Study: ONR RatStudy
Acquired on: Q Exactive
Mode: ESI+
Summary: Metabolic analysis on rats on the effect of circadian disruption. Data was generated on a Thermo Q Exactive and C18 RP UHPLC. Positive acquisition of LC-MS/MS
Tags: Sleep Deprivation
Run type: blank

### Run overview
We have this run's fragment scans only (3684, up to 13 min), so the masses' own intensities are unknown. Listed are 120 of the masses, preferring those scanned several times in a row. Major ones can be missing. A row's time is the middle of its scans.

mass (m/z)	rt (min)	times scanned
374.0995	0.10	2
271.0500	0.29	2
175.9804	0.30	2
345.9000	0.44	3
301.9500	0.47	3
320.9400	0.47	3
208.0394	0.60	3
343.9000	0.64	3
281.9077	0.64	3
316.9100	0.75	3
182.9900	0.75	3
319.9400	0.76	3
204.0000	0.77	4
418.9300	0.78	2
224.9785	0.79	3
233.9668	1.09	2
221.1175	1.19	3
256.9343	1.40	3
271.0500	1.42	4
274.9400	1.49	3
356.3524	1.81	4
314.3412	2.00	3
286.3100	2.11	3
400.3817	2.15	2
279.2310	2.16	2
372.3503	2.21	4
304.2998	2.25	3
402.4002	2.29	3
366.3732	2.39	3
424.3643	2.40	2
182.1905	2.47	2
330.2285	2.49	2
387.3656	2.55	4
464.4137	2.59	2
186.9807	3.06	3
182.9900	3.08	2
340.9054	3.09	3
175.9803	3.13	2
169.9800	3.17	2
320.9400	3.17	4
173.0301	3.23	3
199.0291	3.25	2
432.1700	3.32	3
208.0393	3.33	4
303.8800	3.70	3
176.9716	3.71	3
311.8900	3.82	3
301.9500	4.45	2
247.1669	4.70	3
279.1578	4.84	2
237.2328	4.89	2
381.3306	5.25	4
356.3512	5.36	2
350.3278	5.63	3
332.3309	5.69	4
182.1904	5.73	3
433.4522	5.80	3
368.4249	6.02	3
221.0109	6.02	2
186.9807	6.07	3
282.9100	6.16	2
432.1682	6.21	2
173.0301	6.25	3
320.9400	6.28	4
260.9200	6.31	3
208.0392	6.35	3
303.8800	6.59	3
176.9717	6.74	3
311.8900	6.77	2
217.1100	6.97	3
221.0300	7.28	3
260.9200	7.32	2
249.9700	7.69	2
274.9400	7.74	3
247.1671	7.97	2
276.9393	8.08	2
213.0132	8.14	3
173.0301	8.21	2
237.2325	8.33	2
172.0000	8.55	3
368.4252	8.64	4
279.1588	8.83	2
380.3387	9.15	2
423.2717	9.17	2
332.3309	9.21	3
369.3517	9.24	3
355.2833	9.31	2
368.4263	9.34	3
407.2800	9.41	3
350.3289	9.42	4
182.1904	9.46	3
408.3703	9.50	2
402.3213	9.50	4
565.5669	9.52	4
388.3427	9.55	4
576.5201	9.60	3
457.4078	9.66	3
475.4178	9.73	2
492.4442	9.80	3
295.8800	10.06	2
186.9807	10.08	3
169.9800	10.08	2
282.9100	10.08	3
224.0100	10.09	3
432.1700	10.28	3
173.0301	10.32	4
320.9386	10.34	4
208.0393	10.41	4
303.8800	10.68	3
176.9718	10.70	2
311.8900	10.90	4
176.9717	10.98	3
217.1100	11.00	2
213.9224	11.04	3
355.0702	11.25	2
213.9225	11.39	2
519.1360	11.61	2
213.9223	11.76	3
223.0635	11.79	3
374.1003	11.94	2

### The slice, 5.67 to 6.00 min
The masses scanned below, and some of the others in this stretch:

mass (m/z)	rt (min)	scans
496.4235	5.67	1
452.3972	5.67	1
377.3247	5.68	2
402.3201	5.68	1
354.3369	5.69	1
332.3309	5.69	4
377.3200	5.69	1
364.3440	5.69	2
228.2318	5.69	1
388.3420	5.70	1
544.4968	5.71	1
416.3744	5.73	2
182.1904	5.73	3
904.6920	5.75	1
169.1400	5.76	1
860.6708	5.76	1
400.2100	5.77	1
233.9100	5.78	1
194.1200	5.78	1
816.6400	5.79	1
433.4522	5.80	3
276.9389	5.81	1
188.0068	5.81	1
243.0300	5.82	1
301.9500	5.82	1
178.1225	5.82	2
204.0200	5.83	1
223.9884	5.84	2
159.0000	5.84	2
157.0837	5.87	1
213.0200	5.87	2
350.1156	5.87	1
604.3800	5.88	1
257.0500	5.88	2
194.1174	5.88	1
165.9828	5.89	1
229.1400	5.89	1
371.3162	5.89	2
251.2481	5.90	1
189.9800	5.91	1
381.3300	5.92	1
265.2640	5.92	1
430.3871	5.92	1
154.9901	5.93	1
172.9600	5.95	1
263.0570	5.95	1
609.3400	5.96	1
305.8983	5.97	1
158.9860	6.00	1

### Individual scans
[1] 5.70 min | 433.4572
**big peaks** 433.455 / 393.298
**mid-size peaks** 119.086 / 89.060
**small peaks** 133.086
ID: No annotation.

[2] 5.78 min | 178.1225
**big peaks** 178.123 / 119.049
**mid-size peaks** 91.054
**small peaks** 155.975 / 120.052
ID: The ion is C11H16NO+. Confidence 1.00.
Fragment ions:
m/z 91.054 C7H7+
m/z 119.049 C8H7O+
m/z 178.123 C11H16NO+ (precursor)

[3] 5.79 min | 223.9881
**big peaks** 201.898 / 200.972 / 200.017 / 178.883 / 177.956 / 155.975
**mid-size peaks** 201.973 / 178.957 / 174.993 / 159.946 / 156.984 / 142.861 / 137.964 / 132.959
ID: Likely inorganic or metal-containing ion. Confidence 0.80.

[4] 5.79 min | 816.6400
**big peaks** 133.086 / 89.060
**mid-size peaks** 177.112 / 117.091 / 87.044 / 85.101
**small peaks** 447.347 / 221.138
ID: Likely formula C42H86O13 ([M+NH4]+, ion C42H90NO13+). Confidence 0.96. Class: Organooxygen compounds.
Ranked candidates for C42H86O13 [M+NH4]+:
CCCCCCCCCCCCCCCCCCOCCOCCOCCOCCOCCOCCOCCOCCOCCOCCOCCOCCO, p=48%
CCCCCCCCC(CCCCCCCC)COCCOCCOCCOCCOCCOCCOCCOCCOCCOCCOCCOCCO, p=3%
other, p=49%
Fragment ions:
m/z 85.101 C6H13+
m/z 87.044 C4H7O2+
m/z 89.060 C4H9O2+
m/z 117.091 C6H13O2+
m/z 133.086 C6H13O3+
m/z 177.112 C8H17O4+
m/z 447.347 C28H47O4+

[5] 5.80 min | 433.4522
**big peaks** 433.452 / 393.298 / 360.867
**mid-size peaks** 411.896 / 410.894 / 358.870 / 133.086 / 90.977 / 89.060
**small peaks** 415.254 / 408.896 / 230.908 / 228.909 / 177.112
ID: Unassigned.

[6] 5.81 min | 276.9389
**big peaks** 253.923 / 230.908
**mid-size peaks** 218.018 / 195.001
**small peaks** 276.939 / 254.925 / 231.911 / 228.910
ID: Likely inorganic or metal-containing ion. Confidence 0.80.

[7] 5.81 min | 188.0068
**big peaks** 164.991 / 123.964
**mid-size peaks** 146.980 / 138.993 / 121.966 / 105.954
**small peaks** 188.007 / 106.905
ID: Likely inorganic or metal-containing ion. Confidence 0.80.

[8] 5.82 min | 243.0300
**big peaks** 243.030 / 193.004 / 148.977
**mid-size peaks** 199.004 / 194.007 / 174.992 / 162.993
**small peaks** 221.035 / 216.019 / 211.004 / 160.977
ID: Likely metal adduct ion. Confidence 0.58.

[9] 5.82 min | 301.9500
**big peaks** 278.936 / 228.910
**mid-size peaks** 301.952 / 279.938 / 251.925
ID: Likely inorganic or metal-containing ion. Confidence 0.80.

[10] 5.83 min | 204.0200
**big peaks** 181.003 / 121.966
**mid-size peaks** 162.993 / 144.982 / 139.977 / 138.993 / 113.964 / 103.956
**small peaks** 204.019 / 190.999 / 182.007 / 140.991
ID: Likely metal adduct ion. Confidence 0.71.

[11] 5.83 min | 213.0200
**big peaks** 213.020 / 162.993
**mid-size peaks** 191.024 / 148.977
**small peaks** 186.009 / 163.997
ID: Likely metal adduct ion. Confidence 0.63.

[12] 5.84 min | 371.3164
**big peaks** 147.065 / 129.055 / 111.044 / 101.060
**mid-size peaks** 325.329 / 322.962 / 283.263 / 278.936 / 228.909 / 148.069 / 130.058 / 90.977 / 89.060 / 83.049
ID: [M+H]+ of C22H42O4. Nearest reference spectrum Di(2-ethylhexyl) adipate, CCCCC(CC)COC(=O)CCCCC(=O)OCC(CC)CCCC; the fit is partial, so an isomer is as likely. (Lipids and lipid-like molecules / Fatty Acyls).
Fragment ions:
m/z 83.049 C5H7O+
m/z 101.060 C5H9O2+
m/z 111.044 C6H7O2+
m/z 129.055 C6H9O3+
m/z 147.065 C6H11O4+

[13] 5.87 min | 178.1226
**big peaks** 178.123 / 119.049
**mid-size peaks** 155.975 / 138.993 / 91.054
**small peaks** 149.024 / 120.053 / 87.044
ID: The ion is C11H16NO+. Confidence 0.94.
Fragment ions:
m/z 91.054 C7H7+
m/z 119.049 C8H7O+
m/z 178.123 C11H16NO+ (precursor)

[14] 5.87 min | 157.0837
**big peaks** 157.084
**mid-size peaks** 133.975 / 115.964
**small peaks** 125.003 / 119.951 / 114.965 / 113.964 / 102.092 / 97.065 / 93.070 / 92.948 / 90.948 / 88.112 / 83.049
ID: Tentative composition C6H14NaO3+. The call may need more than this one scan.

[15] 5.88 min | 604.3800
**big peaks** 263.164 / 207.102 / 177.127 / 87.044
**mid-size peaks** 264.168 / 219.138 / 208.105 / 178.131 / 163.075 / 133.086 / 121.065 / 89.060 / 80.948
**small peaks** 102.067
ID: [M+NH4]+ of C34H50O8; probably Cc1cc(CCC(=O)OCCOCCOCCOC(=O)CCc2cc(C)c(O)c(C(C)(C)C)c2)cc(C(C)(C)C)c1O or a near isomer. Confidence 0.80.
Ranked candidates for C34H50O8 [M+NH4]+:
Cc1cc(CCC(=O)OCCOCCOCCOC(=O)CCc2cc(C)c(O)c(C(C)(C)C)c2)cc(C(C)(C)C)c1O, p=27%
Cc1cc(O)c(C(C)(C)C)cc1CCC(=O)OCCOCCOCCOC(=O)CCc1cc(C(C)(C)C)c(O)cc1C, p=8%
CCCCc1cc(CCC(=O)OCCOCCOCCOC(=O)CCc2cc(C)c(O)c(CCCC)c2)cc(C)c1O, p=4%
Cc1cc(CCC(=O)OCCOCCOCCOC(=O)CCc2cc(C)c(O)c(CC(C)C)c2)cc(CC(C)C)c1O, p=4%
Cc1c(CCC(=O)OCCOCCOCCOC(=O)CCc2ccc(O)c(C(C)(C)C)c2C)ccc(O)c1C(C)(C)C, p=3%
other, p=54%
Fragment ions:
m/z 87.044 C4H7O2+
m/z 121.065 C8H9O+
m/z 163.075 C10H11O2+
m/z 177.127 C12H17O+
m/z 207.102 C12H15O3+
m/z 219.138 C14H19O2+
m/z 263.164 C16H23O3+

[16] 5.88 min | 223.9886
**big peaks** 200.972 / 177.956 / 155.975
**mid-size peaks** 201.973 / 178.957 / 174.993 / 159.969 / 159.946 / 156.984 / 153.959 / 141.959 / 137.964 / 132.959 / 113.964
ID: Likely inorganic or metal-containing ion. Confidence 0.80.

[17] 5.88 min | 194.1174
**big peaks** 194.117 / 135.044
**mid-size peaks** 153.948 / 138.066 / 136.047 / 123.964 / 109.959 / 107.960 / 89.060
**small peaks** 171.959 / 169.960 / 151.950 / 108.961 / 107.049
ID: The ion is C11H16NO2+. Confidence 1.00.
Fragment ions:
m/z 107.049 C7H7O+
m/z 135.044 C8H7O2+
m/z 194.117 C11H16NO2+ (precursor)

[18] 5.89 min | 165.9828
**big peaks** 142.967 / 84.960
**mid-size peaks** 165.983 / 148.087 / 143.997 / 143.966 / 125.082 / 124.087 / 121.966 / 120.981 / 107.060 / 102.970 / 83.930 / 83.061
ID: Likely inorganic or metal-containing ion. Confidence 0.80.

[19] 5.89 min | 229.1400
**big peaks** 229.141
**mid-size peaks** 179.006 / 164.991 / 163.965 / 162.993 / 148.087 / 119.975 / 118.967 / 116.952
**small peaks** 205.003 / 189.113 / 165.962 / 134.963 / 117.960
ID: Unknown.

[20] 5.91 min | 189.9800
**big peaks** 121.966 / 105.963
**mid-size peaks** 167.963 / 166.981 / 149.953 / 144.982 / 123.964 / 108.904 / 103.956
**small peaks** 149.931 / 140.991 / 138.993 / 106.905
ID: Likely inorganic or metal-containing ion. Confidence 0.80.

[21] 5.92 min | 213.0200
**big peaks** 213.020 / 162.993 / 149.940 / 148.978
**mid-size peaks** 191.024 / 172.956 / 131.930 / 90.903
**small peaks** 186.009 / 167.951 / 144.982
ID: Likely metal adduct ion. Confidence 0.63.

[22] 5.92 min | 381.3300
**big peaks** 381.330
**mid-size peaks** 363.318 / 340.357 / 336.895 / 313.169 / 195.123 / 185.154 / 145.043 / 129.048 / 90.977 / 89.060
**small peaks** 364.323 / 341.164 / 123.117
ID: Mass differences fit H2O to 363.318.

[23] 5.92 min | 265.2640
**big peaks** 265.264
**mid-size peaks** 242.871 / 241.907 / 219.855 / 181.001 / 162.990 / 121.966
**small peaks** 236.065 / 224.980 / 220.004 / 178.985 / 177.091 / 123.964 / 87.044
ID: Not annotated.

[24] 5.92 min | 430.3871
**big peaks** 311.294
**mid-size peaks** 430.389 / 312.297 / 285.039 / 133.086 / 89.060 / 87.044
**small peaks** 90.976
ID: Tentatively bis(2-hydroxyethyl)-methyl-(2-octadecanoyloxyethyl)azanium, CCCCCCCCCCCCCCCCCC(=O)OCC[N+](C)(CCO)CCO or a related isomer (C25H52NO4, [M]+). Confidence 0.51.
Ranked candidates:
bis(2-hydroxyethyl)-methyl-(2-octadecanoyloxyethyl)azanium, CCCCCCCCCCCCCCCCCC(=O)OCC[N+](C)(CCO)CCO as [M]+, p=36%
2-(2-prop-2-enoxyethoxy)ethyl octadecanoate, C=CCOCCOCCOC(=O)CCCCCCCCCCCCCCCCC as [M+NH4]+, p=4%
2-[2-[2-(methylamino)ethoxy]ethoxy]ethyl octadecanoate, CCCCCCCCCCCCCCCCCC(=O)OCCOCCOCCNC as [M+H]+, p=3%
other, p=57%
Fragment ions:
m/z 87.044 C4H7O2+
m/z 311.294 C20H39O2+
m/z 430.389 C25H52NO4+ (precursor)

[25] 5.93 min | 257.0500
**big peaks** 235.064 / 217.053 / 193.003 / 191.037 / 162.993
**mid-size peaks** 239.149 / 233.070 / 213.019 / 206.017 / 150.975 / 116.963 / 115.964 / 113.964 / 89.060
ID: Unassigned.

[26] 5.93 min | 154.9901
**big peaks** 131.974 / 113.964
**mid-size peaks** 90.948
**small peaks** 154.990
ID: Likely inorganic or metal-containing ion. Confidence 0.80.

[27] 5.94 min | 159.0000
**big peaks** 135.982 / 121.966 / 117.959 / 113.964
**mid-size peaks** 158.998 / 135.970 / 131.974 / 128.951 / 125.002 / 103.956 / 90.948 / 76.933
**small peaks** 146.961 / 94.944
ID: Likely inorganic or metal-containing ion. Confidence 0.80.

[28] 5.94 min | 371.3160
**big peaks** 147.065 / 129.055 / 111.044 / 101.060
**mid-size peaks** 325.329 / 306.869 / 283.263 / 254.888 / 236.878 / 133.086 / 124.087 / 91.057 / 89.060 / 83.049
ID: Likely formula C22H42O4 ([M+H]+, ion C22H43O4+). Confidence 0.94.
Fragment ions:
m/z 83.049 C5H7O+
m/z 101.060 C5H9O2+
m/z 111.044 C6H7O2+
m/z 129.055 C6H9O3+
m/z 147.065 C6H11O4+
m/z 283.263 C18H35O2+

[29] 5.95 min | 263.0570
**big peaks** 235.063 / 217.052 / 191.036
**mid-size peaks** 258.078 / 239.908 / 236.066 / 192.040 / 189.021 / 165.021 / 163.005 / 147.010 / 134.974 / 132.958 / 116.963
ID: Mass differences fit CO to 235.063, CH2O2 to 217.052. Ranked ion formulas (unconfirmed): C10H15O6S+ 0.69. If right, neutral C10H14O6S, [M+H]+. If C10H15O6S+: fragment formulas: 235.063 C9H15O5S+, 217.052 C9H13O4S+, 191.036 C7H11O4S+, 189.021 C7H9O4S+, 165.021 C5H9O4S+, 163.005 C5H7O4S+, 147.010 C5H7O3S+, 134.974 C3H3O4S+, 132.958 C3HO4S+, 116.963 C3HO3S+.

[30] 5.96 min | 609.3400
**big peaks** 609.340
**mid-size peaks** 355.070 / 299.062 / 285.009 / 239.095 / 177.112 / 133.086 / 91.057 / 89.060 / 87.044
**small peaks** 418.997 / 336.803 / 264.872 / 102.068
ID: [M+Na]+ of C34H50O8, probably Cc1cc(CCC(=O)OCCOCCOCCOC(=O)CCc2cc(C)c(O)c(C(C)(C)C)c2)cc(C(C)(C)C)c1O. Confidence 0.78. Class: Benzene and substituted derivatives. This ion alone may not settle the call.
Fragment ions:
m/z 87.044 C4H7O2+
m/z 609.340 C34H50NaO8+ (precursor)

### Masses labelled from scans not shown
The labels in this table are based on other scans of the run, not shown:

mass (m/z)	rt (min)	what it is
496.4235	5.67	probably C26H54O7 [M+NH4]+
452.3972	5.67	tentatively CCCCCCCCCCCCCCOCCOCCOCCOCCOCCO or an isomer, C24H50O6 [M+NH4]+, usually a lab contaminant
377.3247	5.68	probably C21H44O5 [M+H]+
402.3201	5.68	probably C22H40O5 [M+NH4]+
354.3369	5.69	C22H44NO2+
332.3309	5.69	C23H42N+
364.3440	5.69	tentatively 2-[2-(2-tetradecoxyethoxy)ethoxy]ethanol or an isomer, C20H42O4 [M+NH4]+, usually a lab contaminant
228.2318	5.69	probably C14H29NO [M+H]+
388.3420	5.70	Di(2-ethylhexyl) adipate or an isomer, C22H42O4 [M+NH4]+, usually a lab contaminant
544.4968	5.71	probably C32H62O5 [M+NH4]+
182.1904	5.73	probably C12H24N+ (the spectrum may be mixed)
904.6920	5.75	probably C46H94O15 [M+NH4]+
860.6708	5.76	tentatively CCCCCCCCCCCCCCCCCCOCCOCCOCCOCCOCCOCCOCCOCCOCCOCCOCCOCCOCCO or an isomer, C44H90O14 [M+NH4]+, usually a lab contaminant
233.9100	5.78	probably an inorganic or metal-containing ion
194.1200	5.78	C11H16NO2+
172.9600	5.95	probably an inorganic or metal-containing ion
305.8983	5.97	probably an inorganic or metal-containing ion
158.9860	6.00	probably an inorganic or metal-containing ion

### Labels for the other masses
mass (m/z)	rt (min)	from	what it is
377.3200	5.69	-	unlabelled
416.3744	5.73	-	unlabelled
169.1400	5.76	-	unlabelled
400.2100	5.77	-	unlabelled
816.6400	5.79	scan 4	probably C42H86O13 [M+NH4]+
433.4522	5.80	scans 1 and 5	unlabelled
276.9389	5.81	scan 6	probably an inorganic or metal-containing ion
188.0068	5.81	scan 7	probably an inorganic or metal-containing ion
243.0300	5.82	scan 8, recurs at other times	probably a metal adduct ion (perhaps background, or a peak's tail)
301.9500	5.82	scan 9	probably an inorganic or metal-containing ion
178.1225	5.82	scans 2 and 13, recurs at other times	C11H16NO+ (perhaps background, or a peak's tail)
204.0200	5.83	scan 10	probably a metal adduct ion
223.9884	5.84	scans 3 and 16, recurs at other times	probably an inorganic or metal-containing ion (perhaps background, or a peak's tail)
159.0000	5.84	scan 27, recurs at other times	probably an inorganic or metal-containing ion (perhaps background, or a peak's tail)
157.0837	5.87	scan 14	tentatively C6H14NaO3+
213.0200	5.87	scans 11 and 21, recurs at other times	probably a metal adduct ion (perhaps background, or a peak's tail)
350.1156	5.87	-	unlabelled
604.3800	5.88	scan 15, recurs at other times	likely Cc1cc(CCC(=O)OCCOCCOCCOC(=O)CCc2cc(C)c(O)c(C(C)(C)C)c2)cc(C(C)(C)C)c1O or an isomer, C34H50O8 [M+NH4]+, usually a lab contaminant (perhaps background, or a peak's tail)
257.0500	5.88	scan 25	unlabelled
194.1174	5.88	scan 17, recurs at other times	C11H16NO2+ (perhaps background, or a peak's tail)
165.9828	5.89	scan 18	probably an inorganic or metal-containing ion
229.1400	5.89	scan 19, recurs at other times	unlabelled (perhaps background, or a peak's tail)
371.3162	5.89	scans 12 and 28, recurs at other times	tentatively Di(2-ethylhexyl) adipate or an isomer, C22H42O4 [M+H]+, usually a lab contaminant (perhaps background, or a peak's tail)
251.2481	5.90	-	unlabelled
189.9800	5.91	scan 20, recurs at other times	probably an inorganic or metal-containing ion (perhaps background, or a peak's tail)
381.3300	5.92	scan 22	unlabelled
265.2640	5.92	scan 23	unlabelled
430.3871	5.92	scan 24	tentatively bis(2-hydroxyethyl)-methyl-(2-octadecanoyloxyethyl)azanium or an isomer, C25H52NO4 [M]+, usually a lab contaminant
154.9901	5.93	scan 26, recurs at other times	probably an inorganic or metal-containing ion (perhaps background, or a peak's tail)
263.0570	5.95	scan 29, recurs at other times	unlabelled (perhaps background, or a peak's tail)
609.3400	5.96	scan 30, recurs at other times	likely Cc1cc(CCC(=O)OCCOCCOCCOC(=O)CCc2cc(C)c(O)c(C(C)(C)C)c2)cc(C(C)(C)C)c1O, C34H50O8 [M+Na]+, usually a lab contaminant (perhaps background, or a peak's tail)